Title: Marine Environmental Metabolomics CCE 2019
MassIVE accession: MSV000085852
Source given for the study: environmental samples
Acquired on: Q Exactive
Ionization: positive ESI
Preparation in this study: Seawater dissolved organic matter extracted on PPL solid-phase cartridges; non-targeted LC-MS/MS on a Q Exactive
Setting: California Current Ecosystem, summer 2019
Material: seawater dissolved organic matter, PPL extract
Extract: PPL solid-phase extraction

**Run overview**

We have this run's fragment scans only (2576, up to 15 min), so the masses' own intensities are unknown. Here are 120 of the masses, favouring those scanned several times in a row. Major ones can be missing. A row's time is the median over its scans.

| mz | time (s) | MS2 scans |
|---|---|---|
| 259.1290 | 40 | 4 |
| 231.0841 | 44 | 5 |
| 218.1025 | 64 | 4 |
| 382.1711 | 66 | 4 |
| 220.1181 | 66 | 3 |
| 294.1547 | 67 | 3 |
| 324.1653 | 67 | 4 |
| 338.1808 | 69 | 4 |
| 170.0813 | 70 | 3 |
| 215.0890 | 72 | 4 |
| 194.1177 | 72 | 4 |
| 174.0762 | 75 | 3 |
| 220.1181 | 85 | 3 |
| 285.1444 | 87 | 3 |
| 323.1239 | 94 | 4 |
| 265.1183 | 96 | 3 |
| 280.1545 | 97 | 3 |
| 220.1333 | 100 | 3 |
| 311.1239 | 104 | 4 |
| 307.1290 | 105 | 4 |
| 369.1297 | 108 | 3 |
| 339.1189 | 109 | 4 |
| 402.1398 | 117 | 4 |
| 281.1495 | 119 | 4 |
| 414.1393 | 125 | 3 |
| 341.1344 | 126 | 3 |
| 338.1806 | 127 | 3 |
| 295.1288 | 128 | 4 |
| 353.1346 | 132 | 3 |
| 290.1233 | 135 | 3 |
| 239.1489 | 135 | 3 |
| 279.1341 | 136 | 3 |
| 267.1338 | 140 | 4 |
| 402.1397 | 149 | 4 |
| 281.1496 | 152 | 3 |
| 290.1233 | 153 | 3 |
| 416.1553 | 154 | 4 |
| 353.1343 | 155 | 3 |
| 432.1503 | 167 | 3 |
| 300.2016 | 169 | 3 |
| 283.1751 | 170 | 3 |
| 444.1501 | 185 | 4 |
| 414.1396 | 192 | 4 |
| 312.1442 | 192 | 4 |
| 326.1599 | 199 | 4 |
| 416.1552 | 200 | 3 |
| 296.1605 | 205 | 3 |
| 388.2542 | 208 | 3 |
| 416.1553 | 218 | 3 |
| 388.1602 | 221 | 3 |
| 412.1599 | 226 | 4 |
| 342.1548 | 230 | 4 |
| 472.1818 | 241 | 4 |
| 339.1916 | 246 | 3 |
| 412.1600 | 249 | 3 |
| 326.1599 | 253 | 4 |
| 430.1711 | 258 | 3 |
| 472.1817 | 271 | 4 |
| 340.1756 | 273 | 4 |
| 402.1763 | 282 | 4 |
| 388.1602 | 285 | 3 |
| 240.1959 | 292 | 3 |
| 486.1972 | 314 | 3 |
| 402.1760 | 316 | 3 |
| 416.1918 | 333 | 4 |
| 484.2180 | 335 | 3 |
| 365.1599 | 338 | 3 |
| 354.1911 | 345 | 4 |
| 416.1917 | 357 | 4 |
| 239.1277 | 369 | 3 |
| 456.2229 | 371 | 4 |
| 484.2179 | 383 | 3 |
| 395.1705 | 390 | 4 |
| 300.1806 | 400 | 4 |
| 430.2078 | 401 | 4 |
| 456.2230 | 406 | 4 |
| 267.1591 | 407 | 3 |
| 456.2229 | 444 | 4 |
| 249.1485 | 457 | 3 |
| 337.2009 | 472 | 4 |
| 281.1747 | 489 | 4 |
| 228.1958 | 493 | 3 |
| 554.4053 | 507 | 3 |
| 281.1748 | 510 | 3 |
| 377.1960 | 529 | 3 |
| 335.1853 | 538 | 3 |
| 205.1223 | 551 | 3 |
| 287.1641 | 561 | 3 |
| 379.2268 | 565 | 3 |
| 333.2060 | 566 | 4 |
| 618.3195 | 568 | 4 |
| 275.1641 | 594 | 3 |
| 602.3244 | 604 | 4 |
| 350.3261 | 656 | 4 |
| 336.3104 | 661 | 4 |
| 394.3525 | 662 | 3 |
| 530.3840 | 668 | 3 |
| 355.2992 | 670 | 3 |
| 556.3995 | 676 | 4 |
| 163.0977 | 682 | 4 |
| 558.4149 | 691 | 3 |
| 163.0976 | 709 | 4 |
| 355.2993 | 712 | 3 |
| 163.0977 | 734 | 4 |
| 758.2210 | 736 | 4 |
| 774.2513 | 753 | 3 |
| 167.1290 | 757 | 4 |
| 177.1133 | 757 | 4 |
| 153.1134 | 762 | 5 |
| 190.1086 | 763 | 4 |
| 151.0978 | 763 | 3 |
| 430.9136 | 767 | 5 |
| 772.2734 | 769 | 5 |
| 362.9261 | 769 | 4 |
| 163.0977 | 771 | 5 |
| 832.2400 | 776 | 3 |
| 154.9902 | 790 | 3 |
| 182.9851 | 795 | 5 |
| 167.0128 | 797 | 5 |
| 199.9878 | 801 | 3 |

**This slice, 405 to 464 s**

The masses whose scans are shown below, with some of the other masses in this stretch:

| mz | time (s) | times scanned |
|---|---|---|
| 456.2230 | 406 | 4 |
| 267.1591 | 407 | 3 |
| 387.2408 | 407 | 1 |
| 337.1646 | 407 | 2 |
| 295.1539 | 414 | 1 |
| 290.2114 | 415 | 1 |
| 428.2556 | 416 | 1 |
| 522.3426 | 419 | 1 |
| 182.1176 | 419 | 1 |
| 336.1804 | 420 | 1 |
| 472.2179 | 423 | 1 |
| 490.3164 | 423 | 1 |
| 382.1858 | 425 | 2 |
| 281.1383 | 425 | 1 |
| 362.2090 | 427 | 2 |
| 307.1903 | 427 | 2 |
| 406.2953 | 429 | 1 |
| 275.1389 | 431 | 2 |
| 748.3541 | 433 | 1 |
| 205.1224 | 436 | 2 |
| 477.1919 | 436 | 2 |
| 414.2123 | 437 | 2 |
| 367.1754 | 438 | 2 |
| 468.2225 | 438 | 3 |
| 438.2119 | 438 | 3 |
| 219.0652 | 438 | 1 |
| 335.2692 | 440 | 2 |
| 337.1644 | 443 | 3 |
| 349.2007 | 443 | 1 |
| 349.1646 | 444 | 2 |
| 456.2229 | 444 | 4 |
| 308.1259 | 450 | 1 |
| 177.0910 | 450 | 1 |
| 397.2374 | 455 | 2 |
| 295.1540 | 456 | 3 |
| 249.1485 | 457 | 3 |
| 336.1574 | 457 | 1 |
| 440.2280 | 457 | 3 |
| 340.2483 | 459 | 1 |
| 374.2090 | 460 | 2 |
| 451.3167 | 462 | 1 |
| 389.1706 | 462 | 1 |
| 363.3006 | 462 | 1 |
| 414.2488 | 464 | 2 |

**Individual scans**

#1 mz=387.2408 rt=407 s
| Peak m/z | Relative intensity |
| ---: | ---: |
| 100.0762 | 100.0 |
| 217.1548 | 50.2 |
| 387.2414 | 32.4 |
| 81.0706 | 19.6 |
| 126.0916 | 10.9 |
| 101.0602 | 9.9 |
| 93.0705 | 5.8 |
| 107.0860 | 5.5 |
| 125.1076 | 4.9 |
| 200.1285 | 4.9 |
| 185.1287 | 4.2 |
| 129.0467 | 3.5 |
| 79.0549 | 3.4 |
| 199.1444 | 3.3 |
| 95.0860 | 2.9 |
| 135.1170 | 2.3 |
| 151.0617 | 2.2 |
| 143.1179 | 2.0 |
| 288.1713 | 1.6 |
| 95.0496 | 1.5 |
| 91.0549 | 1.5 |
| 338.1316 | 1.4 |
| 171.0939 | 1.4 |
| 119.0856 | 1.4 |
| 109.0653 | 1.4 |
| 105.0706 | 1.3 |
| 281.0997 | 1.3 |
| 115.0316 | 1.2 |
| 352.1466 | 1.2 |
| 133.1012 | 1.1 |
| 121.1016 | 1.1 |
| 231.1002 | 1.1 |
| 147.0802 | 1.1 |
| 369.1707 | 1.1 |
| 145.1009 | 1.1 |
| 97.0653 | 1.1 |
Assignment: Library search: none. No confident formula. Small ions: 126.0916 C7H12NO+, 101.0602 C5H9O2+, 100.0762 C5H10NO+, 93.0705 C7H9+, 81.0706 C6H9+.

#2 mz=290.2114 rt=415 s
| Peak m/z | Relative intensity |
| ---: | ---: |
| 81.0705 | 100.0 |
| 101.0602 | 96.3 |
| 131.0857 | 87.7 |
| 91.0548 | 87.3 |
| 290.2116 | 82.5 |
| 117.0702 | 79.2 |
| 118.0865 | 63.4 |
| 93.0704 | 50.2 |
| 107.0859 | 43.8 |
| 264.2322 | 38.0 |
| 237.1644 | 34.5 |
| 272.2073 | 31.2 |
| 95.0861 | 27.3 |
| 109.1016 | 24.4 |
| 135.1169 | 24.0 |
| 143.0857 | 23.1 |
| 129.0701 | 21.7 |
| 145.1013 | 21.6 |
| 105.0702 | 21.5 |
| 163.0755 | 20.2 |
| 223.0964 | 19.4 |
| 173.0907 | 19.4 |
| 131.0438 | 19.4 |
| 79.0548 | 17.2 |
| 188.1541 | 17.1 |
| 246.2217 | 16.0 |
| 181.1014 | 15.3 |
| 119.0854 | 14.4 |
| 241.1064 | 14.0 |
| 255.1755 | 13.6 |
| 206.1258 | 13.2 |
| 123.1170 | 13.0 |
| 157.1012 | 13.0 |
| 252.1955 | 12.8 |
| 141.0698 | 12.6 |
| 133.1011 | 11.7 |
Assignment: The ion is C18H28NO2+.

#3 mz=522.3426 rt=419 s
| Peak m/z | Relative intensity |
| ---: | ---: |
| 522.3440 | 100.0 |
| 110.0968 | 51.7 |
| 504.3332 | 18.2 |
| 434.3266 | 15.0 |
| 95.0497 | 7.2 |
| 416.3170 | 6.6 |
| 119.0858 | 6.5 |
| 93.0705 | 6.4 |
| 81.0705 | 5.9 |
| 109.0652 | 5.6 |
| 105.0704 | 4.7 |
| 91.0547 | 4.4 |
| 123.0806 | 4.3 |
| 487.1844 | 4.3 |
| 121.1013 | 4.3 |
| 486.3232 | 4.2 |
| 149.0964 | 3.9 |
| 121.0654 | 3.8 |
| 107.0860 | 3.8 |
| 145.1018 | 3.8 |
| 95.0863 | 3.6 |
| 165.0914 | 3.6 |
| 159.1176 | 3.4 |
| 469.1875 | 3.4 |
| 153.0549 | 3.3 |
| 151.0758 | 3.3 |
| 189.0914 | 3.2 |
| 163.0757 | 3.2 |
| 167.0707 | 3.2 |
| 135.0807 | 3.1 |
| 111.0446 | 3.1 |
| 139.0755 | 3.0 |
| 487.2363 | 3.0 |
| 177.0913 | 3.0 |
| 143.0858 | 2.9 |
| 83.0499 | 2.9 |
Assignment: The ion is C29H48NO7+.

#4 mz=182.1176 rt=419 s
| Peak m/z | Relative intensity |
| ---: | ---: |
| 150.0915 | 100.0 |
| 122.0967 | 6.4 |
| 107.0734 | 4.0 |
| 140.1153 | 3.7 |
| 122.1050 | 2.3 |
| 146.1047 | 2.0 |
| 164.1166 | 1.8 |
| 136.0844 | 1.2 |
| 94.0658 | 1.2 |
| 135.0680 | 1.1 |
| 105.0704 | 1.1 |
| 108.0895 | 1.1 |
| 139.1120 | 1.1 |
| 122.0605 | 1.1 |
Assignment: Ion C10H16NO2+, likely [M+H]+ of C10H15NO2; structure open.

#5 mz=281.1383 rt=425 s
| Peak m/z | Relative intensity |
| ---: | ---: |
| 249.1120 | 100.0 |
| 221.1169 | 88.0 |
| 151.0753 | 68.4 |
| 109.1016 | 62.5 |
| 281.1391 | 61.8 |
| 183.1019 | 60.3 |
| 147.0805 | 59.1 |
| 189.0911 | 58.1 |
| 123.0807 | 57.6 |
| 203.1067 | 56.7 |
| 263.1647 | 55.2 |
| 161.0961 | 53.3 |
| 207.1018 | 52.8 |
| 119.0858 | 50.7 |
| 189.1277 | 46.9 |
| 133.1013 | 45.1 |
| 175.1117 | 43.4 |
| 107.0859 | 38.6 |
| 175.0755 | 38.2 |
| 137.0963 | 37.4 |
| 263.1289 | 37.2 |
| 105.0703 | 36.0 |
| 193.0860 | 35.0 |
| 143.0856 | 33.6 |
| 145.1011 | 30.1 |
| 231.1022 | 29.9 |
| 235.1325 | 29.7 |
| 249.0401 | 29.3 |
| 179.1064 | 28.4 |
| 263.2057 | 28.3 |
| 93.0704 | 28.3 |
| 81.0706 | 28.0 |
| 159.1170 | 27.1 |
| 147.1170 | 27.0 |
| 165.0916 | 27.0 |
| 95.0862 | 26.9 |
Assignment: Fragments: 249.1120 C14H17O4+, 189.0911 C12H13O2+, 183.1019 C10H15O3+, 151.0753 C9H11O2+, 147.0805 C10H11O+, 109.1016 C8H13+. The ion is C15H21O5+.

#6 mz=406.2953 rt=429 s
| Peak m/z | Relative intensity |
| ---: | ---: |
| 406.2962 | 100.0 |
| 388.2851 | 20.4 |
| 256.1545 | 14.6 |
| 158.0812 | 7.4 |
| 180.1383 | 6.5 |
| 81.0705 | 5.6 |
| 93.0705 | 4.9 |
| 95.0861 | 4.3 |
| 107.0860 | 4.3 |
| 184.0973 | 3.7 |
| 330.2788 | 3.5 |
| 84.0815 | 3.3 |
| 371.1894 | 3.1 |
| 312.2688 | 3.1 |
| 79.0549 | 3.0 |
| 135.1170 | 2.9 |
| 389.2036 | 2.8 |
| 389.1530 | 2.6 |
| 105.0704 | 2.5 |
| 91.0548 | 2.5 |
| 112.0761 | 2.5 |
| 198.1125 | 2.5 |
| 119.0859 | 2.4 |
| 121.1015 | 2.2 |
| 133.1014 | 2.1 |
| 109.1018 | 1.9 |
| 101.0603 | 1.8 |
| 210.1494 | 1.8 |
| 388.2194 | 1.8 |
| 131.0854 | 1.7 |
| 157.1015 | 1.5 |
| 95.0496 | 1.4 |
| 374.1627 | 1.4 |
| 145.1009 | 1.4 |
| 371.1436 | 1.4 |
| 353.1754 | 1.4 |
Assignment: The ion is C24H40NO4+.

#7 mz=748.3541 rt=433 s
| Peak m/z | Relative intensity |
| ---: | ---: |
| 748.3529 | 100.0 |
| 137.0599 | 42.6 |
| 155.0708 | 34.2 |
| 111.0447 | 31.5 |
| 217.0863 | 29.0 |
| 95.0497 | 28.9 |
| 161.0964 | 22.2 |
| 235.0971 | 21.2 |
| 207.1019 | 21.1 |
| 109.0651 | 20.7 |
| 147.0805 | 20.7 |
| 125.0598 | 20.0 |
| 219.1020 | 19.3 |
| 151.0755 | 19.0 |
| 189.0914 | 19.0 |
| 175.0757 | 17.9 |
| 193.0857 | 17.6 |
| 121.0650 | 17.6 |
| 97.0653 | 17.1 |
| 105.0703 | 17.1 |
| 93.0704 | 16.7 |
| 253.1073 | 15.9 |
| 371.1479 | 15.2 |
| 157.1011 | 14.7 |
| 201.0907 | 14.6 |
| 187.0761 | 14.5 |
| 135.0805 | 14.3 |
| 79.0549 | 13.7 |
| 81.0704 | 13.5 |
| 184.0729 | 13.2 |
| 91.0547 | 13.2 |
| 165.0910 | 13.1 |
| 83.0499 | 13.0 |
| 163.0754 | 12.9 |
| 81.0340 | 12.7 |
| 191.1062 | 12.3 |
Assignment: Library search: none. Candidate ion formulas, none certain: C38H54NO14+, score 0.51. Small ions: 155.0708 C8H11O3+, 125.0598 C7H9O2+, 111.0447 C6H7O2+, 109.0651 C7H9O+, 95.0497 C6H7O+.

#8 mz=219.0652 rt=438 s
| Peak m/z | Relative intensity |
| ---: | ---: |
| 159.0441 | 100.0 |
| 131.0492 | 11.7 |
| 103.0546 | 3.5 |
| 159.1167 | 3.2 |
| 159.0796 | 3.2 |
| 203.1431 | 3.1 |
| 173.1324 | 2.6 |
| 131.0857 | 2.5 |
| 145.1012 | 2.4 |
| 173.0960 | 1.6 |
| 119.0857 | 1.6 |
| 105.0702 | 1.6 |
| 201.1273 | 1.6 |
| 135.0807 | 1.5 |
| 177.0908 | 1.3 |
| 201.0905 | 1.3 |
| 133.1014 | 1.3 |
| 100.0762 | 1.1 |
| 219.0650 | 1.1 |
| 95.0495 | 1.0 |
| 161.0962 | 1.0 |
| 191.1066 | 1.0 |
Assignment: Ion C12H11O4+, likely [M+H]+ of C12H10O4; structure open.

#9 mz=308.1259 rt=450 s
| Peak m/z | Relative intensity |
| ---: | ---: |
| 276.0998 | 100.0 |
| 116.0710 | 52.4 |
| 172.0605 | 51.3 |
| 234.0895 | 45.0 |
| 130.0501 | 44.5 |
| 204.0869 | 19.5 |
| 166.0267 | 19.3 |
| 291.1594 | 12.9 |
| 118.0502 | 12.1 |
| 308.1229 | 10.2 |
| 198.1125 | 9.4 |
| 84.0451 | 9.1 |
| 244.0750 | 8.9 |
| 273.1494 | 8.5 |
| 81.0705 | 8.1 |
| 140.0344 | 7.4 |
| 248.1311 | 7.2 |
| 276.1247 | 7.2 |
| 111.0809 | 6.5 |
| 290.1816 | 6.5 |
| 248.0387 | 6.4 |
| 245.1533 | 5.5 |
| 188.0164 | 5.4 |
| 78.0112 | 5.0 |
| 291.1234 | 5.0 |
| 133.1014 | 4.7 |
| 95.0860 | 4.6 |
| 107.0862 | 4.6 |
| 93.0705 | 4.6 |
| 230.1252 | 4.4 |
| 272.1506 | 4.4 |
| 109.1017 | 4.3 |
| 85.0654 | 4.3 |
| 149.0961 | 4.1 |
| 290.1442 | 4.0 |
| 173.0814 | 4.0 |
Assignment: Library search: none. No confident formula. Mass differences fit CH4O to 276.0998. Small ions: 130.0501 C5H8NO3+, 118.0502 C4H8NO3+, 116.0710 C5H10NO2+, 84.0451 C4H6NO+, 81.0705 C6H9+.

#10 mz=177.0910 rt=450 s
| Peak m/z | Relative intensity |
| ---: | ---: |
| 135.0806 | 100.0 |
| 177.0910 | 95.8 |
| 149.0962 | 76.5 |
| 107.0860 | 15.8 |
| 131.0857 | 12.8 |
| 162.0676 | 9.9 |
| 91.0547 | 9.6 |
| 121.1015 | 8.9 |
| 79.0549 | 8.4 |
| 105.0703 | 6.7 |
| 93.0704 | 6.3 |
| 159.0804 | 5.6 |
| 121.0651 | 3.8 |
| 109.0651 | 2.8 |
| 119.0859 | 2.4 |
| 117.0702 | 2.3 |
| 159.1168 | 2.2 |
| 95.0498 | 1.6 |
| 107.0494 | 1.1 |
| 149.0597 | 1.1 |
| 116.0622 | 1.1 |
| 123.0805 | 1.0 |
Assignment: The ion is C11H13O2+.

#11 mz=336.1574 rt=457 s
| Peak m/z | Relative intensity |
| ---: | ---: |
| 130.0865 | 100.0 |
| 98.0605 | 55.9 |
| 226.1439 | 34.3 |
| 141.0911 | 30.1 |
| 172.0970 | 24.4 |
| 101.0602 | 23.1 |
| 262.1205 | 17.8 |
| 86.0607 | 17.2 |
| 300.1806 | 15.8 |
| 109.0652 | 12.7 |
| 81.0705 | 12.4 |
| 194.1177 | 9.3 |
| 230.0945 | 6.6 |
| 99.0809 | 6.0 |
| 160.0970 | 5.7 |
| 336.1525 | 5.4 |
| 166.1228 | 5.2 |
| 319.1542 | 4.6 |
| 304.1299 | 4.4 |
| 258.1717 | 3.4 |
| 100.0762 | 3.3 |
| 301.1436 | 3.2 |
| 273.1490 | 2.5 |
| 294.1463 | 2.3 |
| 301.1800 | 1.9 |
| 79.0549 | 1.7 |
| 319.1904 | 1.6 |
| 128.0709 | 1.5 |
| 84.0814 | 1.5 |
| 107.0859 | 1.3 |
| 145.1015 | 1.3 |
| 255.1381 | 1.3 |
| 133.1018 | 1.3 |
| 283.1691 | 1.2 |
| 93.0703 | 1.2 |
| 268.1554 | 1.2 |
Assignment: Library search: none. Candidate ion formulas, none certain: C14H27NO6P+, score 0.62. The first would be C14H26NO6P as [M+H]+. Under C14H27NO6P+: assigned product ions: 226.1439 C12H20NO3+, 172.0970 C8H14NO3+, 141.0911 C8H13O2+, 130.0865 C6H12NO2+, 101.0602 C5H9O2+, 98.0605 C5H8NO+.

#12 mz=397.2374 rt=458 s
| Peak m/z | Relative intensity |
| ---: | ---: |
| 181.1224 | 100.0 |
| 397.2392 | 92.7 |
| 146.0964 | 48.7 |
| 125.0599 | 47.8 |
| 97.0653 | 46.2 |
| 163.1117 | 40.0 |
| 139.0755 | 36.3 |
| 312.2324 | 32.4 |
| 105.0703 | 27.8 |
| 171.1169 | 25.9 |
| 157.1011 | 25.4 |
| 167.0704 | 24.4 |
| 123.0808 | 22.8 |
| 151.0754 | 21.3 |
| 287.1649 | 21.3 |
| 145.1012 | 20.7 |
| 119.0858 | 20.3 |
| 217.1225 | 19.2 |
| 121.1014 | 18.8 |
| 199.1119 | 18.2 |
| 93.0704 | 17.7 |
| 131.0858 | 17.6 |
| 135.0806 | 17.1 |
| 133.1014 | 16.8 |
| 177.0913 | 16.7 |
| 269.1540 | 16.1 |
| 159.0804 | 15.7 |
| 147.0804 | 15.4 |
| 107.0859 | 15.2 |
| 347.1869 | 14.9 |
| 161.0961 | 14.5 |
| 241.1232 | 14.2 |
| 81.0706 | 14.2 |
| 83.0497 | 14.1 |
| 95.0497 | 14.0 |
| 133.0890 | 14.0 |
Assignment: The ion is C25H33O4+.

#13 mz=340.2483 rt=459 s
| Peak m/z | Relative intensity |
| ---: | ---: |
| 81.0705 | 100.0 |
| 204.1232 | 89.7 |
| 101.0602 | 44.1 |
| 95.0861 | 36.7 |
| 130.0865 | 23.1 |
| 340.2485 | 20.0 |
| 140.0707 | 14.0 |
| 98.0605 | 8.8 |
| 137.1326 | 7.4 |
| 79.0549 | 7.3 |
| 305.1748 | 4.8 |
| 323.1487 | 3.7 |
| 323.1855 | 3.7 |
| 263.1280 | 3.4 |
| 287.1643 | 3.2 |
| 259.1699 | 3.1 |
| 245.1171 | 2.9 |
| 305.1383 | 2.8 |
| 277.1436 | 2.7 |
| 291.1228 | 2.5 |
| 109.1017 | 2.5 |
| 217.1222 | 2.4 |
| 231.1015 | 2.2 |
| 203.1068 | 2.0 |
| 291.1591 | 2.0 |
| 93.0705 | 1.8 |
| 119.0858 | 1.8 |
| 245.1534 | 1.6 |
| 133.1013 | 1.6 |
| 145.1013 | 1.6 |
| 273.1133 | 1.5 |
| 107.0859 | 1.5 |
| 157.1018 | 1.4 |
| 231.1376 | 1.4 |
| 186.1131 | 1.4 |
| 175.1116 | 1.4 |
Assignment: Ion C19H34NO4+, likely [M+H]+ of C19H33NO4; structure open.

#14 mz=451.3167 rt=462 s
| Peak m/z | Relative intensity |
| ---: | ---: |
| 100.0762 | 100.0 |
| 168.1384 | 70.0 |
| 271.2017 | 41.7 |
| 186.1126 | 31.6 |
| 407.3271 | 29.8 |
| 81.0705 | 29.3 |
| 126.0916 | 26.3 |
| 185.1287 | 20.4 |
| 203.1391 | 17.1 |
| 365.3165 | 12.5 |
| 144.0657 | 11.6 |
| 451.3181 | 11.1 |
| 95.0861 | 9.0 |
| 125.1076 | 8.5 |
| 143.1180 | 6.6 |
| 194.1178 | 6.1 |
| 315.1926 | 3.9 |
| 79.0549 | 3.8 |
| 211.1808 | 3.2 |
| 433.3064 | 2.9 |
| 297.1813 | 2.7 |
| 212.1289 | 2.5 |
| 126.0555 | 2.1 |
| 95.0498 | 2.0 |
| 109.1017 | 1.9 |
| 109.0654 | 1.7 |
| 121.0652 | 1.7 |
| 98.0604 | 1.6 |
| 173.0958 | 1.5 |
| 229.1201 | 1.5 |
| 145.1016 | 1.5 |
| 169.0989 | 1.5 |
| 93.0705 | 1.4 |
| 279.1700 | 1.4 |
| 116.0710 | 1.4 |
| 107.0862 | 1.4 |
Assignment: Ion C25H43N2O5+, likely [M+H]+ of C25H42N2O5; structure open.

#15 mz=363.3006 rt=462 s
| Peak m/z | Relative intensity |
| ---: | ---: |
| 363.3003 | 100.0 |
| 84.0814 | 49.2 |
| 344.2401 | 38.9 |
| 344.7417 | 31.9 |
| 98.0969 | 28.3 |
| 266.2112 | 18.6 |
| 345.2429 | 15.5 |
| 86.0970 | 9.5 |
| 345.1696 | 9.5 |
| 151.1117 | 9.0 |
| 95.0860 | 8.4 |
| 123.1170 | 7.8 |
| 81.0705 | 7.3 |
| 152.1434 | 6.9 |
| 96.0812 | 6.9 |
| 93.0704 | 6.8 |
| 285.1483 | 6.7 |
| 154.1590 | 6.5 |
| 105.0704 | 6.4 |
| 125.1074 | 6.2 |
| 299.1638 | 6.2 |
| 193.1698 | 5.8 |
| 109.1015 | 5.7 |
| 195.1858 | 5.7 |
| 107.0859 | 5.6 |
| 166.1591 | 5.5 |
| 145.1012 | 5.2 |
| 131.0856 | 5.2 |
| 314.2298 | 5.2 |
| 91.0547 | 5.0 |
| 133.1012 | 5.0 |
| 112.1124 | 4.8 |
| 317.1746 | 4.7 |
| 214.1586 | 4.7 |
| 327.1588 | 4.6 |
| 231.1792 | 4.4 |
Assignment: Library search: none. No confident formula. Small ions: 123.1170 C9H15+, 98.0969 C6H12N+, 95.0860 C7H11+, 86.0970 C5H12N+, 84.0814 C5H10N+. Possible markers: 86.0970 (leucine or isoleucine immonium), 84.0814 (lysine or pipecolate immonium).

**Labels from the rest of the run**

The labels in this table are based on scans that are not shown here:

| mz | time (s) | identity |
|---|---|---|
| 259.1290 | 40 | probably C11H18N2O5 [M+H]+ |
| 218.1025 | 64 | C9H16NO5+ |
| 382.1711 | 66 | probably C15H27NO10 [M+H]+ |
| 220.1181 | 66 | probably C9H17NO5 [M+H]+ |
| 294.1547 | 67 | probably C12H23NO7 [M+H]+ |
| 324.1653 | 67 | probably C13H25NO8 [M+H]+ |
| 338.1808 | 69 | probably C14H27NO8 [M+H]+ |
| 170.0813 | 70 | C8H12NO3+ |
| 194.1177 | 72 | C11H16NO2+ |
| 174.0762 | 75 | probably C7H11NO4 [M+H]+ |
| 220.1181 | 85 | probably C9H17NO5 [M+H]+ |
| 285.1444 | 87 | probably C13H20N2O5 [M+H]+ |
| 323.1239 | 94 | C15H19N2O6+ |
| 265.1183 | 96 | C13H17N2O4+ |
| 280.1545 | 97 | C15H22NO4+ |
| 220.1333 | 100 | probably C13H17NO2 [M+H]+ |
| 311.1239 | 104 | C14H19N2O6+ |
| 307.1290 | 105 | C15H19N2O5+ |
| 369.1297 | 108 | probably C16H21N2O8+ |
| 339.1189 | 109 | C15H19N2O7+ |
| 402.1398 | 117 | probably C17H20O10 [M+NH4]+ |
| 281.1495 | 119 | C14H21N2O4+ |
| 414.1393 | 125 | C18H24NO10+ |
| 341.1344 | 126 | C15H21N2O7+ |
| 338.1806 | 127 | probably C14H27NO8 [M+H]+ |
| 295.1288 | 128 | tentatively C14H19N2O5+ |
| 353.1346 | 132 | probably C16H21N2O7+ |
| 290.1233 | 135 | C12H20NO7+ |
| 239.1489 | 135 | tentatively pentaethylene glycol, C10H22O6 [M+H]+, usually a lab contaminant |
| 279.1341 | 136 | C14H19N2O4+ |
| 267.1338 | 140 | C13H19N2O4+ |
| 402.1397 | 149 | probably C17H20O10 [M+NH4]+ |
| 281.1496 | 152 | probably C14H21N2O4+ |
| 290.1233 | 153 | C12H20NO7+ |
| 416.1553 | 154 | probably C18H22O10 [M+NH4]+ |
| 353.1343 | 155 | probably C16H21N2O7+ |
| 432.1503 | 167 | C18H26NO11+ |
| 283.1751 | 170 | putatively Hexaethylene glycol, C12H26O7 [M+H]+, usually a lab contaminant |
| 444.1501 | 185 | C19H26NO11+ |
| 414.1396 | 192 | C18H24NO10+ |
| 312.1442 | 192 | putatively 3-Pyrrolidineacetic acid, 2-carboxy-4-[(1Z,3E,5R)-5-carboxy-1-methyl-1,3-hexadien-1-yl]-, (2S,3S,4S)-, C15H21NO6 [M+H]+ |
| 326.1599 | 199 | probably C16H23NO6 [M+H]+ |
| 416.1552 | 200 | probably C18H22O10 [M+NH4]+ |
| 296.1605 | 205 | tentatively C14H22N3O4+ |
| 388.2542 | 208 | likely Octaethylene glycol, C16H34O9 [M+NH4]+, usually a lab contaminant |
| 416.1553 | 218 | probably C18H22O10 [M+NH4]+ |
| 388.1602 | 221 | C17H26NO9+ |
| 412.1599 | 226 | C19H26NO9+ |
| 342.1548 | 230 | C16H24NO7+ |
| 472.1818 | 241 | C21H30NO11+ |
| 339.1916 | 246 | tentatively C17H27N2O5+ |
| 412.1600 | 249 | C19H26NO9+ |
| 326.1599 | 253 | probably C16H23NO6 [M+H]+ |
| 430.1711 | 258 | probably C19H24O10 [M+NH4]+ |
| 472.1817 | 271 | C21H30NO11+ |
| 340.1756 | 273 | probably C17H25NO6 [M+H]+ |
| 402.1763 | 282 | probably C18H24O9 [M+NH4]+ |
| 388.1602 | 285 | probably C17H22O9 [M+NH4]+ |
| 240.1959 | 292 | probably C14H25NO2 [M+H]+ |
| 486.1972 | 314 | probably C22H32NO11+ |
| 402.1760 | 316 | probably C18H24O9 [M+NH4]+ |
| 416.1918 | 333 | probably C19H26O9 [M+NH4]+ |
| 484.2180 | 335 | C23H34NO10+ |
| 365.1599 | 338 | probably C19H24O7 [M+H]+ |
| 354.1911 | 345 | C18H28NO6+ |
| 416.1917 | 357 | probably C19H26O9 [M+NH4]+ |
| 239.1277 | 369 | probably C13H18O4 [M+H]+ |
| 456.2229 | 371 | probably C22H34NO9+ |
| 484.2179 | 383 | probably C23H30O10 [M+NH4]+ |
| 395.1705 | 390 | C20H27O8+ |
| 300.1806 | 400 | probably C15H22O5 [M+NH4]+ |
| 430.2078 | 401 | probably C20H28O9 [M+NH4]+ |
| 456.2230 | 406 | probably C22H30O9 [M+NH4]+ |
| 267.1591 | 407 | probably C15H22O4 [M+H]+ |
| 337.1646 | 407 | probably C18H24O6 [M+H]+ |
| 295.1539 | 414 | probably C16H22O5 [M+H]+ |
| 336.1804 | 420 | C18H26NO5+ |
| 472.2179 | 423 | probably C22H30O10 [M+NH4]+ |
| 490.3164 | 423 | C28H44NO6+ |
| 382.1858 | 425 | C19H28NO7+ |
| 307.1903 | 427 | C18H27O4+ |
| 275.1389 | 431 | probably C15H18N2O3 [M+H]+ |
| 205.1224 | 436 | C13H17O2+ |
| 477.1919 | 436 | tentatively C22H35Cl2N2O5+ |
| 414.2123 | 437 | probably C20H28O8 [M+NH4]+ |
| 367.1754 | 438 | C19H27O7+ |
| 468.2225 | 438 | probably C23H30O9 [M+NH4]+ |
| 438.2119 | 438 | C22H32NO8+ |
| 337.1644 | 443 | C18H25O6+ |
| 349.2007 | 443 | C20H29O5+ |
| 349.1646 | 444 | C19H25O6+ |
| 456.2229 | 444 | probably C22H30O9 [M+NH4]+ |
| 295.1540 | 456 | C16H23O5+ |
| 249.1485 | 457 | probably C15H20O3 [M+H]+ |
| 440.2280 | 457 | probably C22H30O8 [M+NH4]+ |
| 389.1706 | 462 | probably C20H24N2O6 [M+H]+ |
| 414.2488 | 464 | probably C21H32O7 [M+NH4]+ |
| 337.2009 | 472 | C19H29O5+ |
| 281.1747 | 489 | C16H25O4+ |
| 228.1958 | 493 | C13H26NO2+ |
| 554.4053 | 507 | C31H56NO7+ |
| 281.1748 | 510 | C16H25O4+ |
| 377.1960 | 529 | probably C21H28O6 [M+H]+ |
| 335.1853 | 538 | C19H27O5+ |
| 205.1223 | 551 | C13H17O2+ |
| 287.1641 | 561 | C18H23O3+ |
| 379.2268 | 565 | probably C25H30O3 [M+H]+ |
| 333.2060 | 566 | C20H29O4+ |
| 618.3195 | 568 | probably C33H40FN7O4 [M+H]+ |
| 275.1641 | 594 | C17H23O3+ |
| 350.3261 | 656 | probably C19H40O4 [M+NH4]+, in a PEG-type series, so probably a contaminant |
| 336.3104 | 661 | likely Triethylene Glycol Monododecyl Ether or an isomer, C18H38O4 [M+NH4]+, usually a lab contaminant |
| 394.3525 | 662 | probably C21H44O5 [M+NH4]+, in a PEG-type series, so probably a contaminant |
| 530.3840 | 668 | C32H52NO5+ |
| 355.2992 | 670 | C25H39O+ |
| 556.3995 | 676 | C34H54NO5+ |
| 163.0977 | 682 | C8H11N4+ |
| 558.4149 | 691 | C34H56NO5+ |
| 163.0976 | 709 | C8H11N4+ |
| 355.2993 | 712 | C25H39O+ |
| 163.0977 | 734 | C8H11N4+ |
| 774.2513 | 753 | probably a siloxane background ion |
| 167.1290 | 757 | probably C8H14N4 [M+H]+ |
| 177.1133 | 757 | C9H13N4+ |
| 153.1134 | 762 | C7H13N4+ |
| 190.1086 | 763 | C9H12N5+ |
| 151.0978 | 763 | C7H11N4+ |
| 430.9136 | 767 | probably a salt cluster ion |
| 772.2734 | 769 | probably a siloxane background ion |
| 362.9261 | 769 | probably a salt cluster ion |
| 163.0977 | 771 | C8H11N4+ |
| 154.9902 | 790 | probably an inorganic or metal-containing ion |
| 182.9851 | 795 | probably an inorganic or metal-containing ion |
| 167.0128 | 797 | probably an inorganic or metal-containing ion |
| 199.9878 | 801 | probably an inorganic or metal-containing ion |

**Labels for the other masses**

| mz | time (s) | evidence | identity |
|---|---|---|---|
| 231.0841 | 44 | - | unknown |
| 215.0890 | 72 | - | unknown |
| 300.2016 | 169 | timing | probably [M+NH4]+ of the molecule that gives 283.1751 (putatively Hexaethylene glycol), usually a lab contaminant |
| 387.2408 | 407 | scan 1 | unknown |
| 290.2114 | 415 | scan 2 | C18H28NO2+ |
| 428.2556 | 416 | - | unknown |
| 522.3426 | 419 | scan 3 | C29H48NO7+ |
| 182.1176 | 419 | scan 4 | probably C10H15NO2 [M+H]+ |
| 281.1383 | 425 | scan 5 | C15H21O5+ |
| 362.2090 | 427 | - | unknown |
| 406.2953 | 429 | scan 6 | C24H40NO4+ |
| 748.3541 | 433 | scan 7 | unknown |
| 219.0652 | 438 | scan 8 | probably C12H10O4 [M+H]+ |
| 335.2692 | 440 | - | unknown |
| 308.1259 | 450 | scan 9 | unknown |
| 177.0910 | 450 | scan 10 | C11H13O2+ |
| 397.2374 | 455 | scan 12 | C25H33O4+ |
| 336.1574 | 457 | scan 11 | unknown |
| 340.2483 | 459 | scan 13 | probably C19H33NO4 [M+H]+ |
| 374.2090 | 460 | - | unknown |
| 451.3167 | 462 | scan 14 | probably C25H42N2O5 [M+H]+ |
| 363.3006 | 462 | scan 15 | unknown |
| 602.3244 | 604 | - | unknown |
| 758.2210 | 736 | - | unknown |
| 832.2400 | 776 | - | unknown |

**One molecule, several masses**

- At 170 s, 2 masses probably come from one molecule, putatively Hexaethylene glycol (C12H26O7), usually a lab contaminant: 283.1751 [M+H]+ and 300.2016 [M+NH4]+.